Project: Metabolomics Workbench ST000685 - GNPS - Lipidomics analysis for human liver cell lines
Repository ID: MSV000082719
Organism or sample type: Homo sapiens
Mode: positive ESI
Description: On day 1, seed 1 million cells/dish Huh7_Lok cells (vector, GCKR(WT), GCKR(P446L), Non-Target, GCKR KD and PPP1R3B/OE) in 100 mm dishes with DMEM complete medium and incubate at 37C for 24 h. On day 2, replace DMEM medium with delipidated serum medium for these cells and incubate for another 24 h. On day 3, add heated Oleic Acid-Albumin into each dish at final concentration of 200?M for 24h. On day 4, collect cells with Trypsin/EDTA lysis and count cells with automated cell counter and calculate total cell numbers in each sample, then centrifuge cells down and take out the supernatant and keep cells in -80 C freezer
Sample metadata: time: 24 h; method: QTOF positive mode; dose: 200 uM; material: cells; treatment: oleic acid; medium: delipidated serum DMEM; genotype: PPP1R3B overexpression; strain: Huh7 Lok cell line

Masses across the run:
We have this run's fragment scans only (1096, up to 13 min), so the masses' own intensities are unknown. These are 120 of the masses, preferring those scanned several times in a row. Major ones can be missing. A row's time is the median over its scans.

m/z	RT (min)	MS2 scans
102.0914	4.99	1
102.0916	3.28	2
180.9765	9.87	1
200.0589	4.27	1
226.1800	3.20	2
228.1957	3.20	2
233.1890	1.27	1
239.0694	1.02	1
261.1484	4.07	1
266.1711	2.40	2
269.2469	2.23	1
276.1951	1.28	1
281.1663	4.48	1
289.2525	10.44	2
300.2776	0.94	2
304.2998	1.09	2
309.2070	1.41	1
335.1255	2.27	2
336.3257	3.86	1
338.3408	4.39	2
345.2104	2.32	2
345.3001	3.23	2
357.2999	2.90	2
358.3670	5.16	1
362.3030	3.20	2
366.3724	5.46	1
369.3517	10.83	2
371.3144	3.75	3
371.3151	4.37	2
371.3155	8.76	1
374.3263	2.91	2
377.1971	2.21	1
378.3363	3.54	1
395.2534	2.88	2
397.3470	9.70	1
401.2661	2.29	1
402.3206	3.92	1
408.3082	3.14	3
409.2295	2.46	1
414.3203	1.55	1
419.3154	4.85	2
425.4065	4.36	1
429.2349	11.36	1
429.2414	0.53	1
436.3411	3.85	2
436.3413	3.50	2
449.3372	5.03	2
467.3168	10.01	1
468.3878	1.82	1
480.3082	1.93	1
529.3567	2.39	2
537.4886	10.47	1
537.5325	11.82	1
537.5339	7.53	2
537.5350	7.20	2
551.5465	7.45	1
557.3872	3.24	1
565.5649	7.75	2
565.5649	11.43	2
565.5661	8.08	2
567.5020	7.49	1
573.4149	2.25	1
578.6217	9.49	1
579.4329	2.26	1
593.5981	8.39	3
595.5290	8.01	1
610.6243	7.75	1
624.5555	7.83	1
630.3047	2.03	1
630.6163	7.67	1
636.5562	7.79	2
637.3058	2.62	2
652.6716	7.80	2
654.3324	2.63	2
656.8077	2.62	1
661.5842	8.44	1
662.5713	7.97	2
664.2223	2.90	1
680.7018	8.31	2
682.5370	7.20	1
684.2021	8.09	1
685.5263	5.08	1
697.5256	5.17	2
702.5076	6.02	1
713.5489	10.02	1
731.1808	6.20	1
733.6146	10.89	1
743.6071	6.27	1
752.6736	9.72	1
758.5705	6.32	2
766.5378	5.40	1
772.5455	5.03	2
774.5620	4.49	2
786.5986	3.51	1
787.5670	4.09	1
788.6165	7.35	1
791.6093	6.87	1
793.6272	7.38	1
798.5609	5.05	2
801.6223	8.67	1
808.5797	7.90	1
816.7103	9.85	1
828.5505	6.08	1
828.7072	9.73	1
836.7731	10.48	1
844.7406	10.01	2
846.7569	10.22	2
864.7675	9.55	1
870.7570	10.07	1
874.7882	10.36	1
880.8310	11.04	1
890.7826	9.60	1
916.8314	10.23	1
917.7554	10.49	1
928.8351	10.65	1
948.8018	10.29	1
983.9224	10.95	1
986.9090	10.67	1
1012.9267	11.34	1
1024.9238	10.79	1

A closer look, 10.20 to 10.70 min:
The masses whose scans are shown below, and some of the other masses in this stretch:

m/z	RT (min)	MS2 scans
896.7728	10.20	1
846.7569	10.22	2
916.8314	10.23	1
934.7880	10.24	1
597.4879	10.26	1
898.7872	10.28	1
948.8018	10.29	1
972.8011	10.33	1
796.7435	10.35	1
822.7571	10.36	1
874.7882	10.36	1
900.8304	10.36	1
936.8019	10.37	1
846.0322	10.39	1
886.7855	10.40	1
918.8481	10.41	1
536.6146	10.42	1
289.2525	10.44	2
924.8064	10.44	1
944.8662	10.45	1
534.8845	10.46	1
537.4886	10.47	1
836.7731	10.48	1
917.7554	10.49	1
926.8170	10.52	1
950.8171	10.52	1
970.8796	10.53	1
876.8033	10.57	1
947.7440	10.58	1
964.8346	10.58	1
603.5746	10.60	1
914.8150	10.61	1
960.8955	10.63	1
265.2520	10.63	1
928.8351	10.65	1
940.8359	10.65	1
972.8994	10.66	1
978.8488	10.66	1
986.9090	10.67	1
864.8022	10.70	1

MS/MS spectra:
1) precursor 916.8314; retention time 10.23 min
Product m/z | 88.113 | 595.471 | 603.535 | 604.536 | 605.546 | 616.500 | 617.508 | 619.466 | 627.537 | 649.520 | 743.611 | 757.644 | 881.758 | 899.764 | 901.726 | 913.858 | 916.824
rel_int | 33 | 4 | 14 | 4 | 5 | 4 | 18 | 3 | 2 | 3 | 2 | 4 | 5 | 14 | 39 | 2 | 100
Composition C58H110NO6+; not identified further. A better scan would help confirm this.
Assigned peaks: 603.535: C39H71O4+; 605.546: C39H73O4+; 617.508: C39H69O5+; 916.824: C58H110NO6+ (precursor)

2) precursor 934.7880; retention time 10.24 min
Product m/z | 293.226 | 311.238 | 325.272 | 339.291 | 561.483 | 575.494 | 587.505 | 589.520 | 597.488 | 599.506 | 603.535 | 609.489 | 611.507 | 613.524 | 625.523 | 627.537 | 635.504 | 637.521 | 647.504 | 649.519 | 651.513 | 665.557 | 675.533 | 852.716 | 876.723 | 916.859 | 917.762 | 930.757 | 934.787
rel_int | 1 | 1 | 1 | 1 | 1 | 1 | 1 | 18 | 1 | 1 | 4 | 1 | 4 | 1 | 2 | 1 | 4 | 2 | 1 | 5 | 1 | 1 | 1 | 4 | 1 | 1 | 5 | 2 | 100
Composition C60H104NO6+; not identified further. Class: Glycerolipids.
Assigned peaks: 293.226: C22H29+; 311.238: C22H31O+; 561.483: C36H65O4+; 589.520: C38H69O4+; 603.535: C39H71O4+; 609.489: C40H65O4+; 635.504: C42H67O4+; 637.521: C42H69O4+; 647.504: C43H67O4+; 649.519: C43H69O4+; 675.533: C45H71O4+; 852.716: C58H94NO3+; 917.762: C60H101O6+ (NH3 lost); 934.787: C60H104NO6+ (precursor)

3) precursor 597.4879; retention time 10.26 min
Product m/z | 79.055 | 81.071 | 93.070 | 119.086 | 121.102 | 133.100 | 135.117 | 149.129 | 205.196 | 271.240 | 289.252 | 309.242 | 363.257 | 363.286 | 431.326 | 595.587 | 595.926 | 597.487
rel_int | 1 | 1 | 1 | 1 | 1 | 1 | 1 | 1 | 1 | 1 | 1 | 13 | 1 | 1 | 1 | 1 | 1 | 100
Ion formula probably C39H65O4+.
Assigned peaks: 81.071: C6H9+; 93.070: C7H9+; 119.086: C9H11+; 133.100: C10H13+; 135.117: C10H15+; 205.196: C15H25+; 271.240: C20H31+; 289.252: C20H33O+; 309.242: C19H33O3+; 597.487: C39H65O4+ (precursor)

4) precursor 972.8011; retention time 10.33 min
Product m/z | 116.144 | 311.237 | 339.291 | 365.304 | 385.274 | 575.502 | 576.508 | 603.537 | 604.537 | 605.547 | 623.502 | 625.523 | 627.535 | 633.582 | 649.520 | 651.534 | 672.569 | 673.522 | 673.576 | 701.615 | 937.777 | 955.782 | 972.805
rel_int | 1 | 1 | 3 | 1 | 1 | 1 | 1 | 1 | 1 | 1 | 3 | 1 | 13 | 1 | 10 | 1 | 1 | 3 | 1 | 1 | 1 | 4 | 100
Composition C63H106NO6+; not identified further. Class: Glycerolipids.
Assigned peaks: 311.237: C22H31O+; 365.304: C23H41O3+; 385.274: C25H37O3+; 575.502: C37H67O4+; 605.547: C39H73O4+; 623.502: C41H67O4+; 627.535: C41H71O4+; 633.582: C41H77O4+; 649.520: C43H69O4+; 651.534: C43H71O4+; 672.569: C46H74NO2+; 673.522: C45H69O4+; 673.576: C43H77O5+; 972.805: C63H106NO6+ (precursor)

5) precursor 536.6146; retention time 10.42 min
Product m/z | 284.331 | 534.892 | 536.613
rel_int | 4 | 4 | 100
Composition C37H78N+; not identified further. A better scan would help confirm this.

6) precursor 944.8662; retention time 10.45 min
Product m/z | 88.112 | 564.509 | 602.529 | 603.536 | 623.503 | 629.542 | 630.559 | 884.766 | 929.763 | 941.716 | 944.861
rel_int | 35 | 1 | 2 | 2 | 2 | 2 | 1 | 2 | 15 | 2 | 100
Ion formula probably C60H114NO6+. A better scan would help confirm this.
Assigned peaks: 603.536: C39H71O4+; 944.861: C60H114NO6+ (precursor)

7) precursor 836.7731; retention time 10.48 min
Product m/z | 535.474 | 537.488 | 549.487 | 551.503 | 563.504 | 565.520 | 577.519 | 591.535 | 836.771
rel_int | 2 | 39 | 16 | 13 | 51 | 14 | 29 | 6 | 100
Level 3: TG 49:1 | C52H98O6 | [M+NH4]+.
Assigned peaks: 535.474: C34H63O4+; 537.488: C34H65O4+; 549.487: C35H65O4+; 551.503: C35H67O4+; 563.504: C36H67O4+; 565.520: C36H69O4+; 577.519: C37H69O4+; 591.535: C38H71O4+; 836.771: C52H102NO6+ (precursor)

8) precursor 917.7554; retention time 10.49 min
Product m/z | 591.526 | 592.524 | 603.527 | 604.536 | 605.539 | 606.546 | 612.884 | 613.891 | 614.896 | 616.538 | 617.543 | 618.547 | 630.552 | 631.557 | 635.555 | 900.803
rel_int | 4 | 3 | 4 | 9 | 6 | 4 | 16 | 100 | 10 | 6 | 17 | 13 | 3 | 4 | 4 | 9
Composition C58H102NaO6+; not identified further. Another ion of the same compound would help confirm this.

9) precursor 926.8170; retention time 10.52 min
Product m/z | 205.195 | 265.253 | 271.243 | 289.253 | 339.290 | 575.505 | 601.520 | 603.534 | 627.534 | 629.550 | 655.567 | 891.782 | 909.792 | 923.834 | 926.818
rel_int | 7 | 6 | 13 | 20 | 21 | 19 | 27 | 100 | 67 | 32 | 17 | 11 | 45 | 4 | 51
Lipid: TG 56:5 (C59H104O6, [M+NH4]+).
Assigned peaks: 205.195: C15H25+; 265.253: C18H33O+; 271.243: C20H31+; 289.253: C20H33O+; 339.290: C21H39O3+; 575.505: C37H67O4+; 601.520: C39H69O4+; 603.534: C39H71O4+; 627.534: C41H71O4+; 629.550: C41H73O4+; 655.567: C43H75O4+; 891.782: C59H103O5+ (H2O + NH3 lost); 909.792: C59H105O6+ (NH3 lost); 926.818: C59H108NO6+ (precursor)

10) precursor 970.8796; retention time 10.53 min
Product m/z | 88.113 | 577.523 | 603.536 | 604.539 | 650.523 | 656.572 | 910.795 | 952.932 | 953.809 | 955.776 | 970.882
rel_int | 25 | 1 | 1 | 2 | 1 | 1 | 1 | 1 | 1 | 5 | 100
Ion formula probably C62H116NO6+.
Assigned peaks: 603.536: C39H71O4+; 970.882: C62H116NO6+ (precursor)

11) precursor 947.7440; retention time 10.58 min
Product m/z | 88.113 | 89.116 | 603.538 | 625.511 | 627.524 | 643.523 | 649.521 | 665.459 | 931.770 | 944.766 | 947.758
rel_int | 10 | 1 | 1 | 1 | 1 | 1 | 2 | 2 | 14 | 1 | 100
Comes out with scan 9, and the two masses fit one molecule, C59H104O6, as [M+NH4]+ there and [M+K]+ here. The ion is then C59H104KO6+.

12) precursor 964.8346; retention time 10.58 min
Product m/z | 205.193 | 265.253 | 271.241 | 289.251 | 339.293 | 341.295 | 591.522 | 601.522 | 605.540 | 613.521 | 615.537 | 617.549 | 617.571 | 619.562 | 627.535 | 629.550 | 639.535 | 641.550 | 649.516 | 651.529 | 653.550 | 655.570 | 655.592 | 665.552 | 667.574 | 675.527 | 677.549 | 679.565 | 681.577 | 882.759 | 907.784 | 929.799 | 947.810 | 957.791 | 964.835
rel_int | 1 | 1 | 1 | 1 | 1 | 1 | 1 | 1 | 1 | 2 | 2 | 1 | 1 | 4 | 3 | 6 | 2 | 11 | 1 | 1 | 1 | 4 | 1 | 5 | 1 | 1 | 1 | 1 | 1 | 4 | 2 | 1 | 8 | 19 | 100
Ion formula probably C62H110NO6+.
Assigned peaks: 205.193: C15H25+; 265.253: C18H33O+; 289.251: C20H33O+; 613.521: C40H69O4+; 617.549: C40H73O4+; 617.571: C37H77O6+; 619.562: C40H75O4+; 627.535: C41H71O4+; 629.550: C41H73O4+; 639.535: C42H71O4+; 641.550: C42H73O4+; 649.516: C43H69O4+; 651.529: C43H71O4+; 655.570: C43H75O4+; 665.552: C44H73O4+; 677.549: C45H73O4+; 679.565: C45H75O4+; 681.577: C45H77O4+; 882.759: C56H100NO6+ (C6H10 lost); 929.799: C62H105O5+ (H2O + NH3 lost); 947.810: C62H107O6+ (NH3 lost); 964.835: C62H110NO6+ (precursor)

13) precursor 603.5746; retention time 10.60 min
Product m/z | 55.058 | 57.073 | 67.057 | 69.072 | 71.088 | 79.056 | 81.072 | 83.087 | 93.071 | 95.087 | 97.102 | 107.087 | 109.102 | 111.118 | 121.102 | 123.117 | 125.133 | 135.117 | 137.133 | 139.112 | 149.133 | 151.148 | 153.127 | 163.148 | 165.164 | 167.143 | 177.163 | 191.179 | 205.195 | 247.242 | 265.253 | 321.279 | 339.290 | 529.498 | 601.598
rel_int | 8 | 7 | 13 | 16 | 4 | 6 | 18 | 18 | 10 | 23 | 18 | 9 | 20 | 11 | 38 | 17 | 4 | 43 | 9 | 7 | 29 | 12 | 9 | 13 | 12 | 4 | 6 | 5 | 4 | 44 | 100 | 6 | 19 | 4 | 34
By mass alone: 165.164 C12H21+, 163.148 C12H19+, 151.148 C11H19+, 149.133 C11H17+, 139.112 C9H15O+, 137.133 C10H17+, 135.117 C10H15+, 123.117 C9H15+, 121.102 C9H13+, 111.118 C8H15+. Formula candidates: C40H75O3+ 0.37. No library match.

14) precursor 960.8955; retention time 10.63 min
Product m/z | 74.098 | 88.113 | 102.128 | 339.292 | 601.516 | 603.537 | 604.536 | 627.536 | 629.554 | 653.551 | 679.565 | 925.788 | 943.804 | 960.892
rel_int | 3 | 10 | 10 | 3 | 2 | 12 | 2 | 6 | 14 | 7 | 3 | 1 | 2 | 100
Ion formula probably C61H118NO6+. A better scan would help confirm this.
Assigned peaks: 339.292: C24H37N+•; 603.537: C39H71O4+; 960.892: C61H118NO6+ (precursor)

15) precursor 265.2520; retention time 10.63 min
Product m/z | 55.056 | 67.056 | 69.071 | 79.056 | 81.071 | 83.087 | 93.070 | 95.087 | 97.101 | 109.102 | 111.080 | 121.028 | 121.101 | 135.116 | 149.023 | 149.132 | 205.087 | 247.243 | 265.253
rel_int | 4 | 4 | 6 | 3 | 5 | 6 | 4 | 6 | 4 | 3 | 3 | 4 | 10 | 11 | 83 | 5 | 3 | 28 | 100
Composition C18H33O+; not identified further.

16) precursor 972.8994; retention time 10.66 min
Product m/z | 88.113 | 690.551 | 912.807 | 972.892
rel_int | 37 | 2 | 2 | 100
Ion formula probably C62H118NO6+.

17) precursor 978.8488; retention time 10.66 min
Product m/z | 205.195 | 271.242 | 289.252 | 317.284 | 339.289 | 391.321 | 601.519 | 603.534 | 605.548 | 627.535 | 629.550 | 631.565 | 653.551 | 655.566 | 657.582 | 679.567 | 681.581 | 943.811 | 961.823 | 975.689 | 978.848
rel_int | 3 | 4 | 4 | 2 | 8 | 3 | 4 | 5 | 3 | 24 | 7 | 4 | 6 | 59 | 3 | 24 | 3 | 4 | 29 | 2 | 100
Level 3: TG 60:7 | C63H108O6 | [M+NH4]+.
Assigned peaks: 205.195: C15H25+; 271.242: C20H31+; 289.252: C20H33O+; 339.289: C21H39O3+; 391.321: C25H43O3+; 601.519: C39H69O4+; 603.534: C39H71O4+; 605.548: C39H73O4+; 627.535: C41H71O4+; 629.550: C41H73O4+; 631.565: C41H75O4+; 653.551: C43H73O4+; 655.566: C43H75O4+; 657.582: C43H77O4+; 679.567: C45H75O4+; 681.581: C45H77O4+; 943.811: C63H107O5+ (H2O + NH3 lost); 961.823: C63H109O6+ (NH3 lost); 978.848: C63H112NO6+ (precursor)

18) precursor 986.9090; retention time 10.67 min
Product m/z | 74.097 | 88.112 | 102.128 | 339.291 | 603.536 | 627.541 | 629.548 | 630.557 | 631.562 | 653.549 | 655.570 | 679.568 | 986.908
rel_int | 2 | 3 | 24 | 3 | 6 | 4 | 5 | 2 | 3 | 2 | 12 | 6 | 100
Ion formula probably C63H120NO6+.
Assigned peaks: 603.536: C39H71O4+; 629.548: C41H73O4+; 630.557: C41H74O4+•; 631.562: C41H75O4+; 679.568: C41H77NO6+•; 986.908: C63H120NO6+ (precursor)

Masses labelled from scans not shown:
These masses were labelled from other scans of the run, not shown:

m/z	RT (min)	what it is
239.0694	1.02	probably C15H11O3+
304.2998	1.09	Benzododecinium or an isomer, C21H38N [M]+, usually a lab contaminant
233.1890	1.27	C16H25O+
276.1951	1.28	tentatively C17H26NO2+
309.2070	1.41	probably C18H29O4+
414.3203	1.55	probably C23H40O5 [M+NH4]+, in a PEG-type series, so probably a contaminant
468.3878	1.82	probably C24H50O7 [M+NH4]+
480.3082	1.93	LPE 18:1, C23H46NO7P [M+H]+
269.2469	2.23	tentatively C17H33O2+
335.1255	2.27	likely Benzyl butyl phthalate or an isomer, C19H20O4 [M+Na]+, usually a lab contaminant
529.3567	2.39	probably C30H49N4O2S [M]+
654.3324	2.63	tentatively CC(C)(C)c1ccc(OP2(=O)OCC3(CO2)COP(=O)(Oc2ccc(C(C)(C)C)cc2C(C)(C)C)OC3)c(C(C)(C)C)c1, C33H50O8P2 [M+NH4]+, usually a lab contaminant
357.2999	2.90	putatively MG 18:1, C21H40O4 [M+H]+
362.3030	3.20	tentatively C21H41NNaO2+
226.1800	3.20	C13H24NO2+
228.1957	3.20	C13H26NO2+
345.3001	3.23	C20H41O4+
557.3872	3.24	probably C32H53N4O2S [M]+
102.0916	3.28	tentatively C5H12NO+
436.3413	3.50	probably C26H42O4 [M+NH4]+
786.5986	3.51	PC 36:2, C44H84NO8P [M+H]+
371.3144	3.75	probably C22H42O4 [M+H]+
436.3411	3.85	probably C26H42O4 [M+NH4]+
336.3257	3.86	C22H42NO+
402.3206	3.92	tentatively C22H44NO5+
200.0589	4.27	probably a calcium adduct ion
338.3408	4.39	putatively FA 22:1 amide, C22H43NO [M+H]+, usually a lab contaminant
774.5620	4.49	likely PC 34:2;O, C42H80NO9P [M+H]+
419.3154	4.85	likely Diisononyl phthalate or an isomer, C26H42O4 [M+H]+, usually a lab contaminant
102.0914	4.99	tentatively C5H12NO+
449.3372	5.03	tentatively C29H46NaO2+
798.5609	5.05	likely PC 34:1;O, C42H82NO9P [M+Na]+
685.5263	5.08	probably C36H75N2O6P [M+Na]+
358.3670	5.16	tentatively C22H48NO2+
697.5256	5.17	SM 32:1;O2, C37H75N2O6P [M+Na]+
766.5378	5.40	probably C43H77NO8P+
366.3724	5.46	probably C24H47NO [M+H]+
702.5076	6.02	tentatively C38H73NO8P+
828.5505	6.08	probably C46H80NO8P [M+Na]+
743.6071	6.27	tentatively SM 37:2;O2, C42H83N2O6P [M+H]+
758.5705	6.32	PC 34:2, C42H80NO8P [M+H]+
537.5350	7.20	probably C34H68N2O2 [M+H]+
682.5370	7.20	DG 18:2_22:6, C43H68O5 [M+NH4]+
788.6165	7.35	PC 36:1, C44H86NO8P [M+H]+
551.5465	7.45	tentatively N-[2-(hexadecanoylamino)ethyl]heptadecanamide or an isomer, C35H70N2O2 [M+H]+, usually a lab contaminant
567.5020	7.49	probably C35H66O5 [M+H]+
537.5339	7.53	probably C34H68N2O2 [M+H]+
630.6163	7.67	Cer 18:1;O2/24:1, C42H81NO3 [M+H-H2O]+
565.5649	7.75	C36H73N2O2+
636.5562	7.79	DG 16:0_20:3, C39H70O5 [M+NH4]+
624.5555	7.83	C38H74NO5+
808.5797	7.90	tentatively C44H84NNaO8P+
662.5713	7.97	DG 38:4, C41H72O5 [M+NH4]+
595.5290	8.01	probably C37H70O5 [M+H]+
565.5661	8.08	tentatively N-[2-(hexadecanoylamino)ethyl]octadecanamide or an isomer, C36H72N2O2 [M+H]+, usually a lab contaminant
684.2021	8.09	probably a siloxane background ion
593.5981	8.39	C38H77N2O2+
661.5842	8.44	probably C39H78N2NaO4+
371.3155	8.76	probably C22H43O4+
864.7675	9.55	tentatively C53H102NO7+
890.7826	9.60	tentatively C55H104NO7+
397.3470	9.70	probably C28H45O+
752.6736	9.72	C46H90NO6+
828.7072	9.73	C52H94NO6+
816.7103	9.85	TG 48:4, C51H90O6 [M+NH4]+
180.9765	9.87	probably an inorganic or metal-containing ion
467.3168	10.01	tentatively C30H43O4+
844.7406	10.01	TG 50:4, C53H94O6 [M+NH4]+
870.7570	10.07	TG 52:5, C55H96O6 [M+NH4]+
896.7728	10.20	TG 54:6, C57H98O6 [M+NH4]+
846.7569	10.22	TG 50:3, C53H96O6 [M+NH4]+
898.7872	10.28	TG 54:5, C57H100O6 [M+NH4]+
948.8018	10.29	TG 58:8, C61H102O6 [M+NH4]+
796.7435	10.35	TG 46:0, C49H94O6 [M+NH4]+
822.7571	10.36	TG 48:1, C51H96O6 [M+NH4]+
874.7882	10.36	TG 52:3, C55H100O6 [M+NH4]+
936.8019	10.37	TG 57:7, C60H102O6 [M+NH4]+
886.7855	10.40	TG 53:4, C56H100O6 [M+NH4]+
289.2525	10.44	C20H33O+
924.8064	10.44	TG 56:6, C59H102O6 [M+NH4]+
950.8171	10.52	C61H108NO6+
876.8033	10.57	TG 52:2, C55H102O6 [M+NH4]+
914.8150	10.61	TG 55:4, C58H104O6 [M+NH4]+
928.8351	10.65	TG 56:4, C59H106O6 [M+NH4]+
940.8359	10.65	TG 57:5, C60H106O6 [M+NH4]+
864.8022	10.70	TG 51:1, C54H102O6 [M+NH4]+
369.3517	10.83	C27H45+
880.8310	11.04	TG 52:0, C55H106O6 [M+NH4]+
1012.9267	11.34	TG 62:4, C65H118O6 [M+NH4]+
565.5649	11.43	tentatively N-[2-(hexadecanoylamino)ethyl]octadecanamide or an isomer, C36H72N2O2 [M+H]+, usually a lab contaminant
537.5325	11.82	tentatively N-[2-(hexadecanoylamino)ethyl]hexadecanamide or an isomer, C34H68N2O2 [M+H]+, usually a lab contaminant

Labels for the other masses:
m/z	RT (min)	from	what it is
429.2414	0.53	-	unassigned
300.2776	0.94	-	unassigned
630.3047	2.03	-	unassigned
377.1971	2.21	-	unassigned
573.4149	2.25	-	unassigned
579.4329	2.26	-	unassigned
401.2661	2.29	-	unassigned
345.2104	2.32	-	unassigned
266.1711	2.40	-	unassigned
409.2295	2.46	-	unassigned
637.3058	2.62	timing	probably [M+H]+ of the molecule that gives 654.3324 (C33H50O8P2), usually a lab contaminant
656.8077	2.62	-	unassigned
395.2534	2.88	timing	probably [M+K]+ of the molecule that gives 357.2999 (putatively MG 18:1)
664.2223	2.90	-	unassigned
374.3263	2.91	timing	probably [M+NH4]+ of the molecule that gives 357.2999 (putatively MG 18:1)
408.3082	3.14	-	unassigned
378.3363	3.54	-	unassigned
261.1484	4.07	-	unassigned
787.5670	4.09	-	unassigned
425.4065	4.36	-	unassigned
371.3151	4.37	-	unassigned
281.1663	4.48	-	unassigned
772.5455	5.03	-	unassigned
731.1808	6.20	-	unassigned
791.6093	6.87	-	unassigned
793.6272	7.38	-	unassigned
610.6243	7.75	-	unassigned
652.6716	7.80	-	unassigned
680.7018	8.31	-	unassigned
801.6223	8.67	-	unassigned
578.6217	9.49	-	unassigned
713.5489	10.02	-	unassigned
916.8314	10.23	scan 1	probably C58H110NO6+
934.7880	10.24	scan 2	C60H104NO6+
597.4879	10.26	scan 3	tentatively C39H65O4+
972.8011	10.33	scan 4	C63H106NO6+
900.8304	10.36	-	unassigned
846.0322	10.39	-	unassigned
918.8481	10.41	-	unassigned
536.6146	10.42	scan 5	probably C37H78N+
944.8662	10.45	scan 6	tentatively C60H114NO6+
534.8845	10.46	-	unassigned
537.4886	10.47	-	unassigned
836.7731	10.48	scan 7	TG 49:1, C52H98O6 [M+NH4]+
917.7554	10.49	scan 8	probably C58H102NaO6+
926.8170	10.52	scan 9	TG 56:5, C59H104O6 [M+NH4]+
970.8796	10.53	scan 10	tentatively C62H116NO6+
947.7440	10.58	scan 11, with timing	probably [M+K]+ of the molecule that gives 926.8170 (TG 56:5)
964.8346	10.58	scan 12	tentatively C62H110NO6+
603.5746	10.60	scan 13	unassigned
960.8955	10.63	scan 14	tentatively C61H118NO6+
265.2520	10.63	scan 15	probably C18H33O+
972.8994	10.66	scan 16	tentatively C62H118NO6+
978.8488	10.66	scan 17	TG 60:7, C63H108O6 [M+NH4]+
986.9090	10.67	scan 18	tentatively C63H120NO6+
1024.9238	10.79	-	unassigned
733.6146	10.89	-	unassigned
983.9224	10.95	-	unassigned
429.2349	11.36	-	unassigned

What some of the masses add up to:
- At 2.63 min, 2 masses probably come from one molecule, tentatively CC(C)(C)c1ccc(OP2(=O)OCC3(CO2)COP(=O)(Oc2ccc(C(C)(C)C)cc2C(C)(C)C)OC3)c(C(C)(C)C)c1 (C33H50O8P2), usually a lab contaminant: 654.3324 [M+NH4]+ and 637.3058 [M+H]+.
- At 2.90 min, 3 masses probably come from one molecule, putatively MG 18:1 (C21H40O4): 357.2999 [M+H]+, 374.3263 [M+NH4]+ and 395.2534 [M+K]+.
- At 10.52 min, 2 masses probably come from one molecule, TG 56:5 (C59H104O6): 926.8170 [M+NH4]+ and 947.7440 [M+K]+.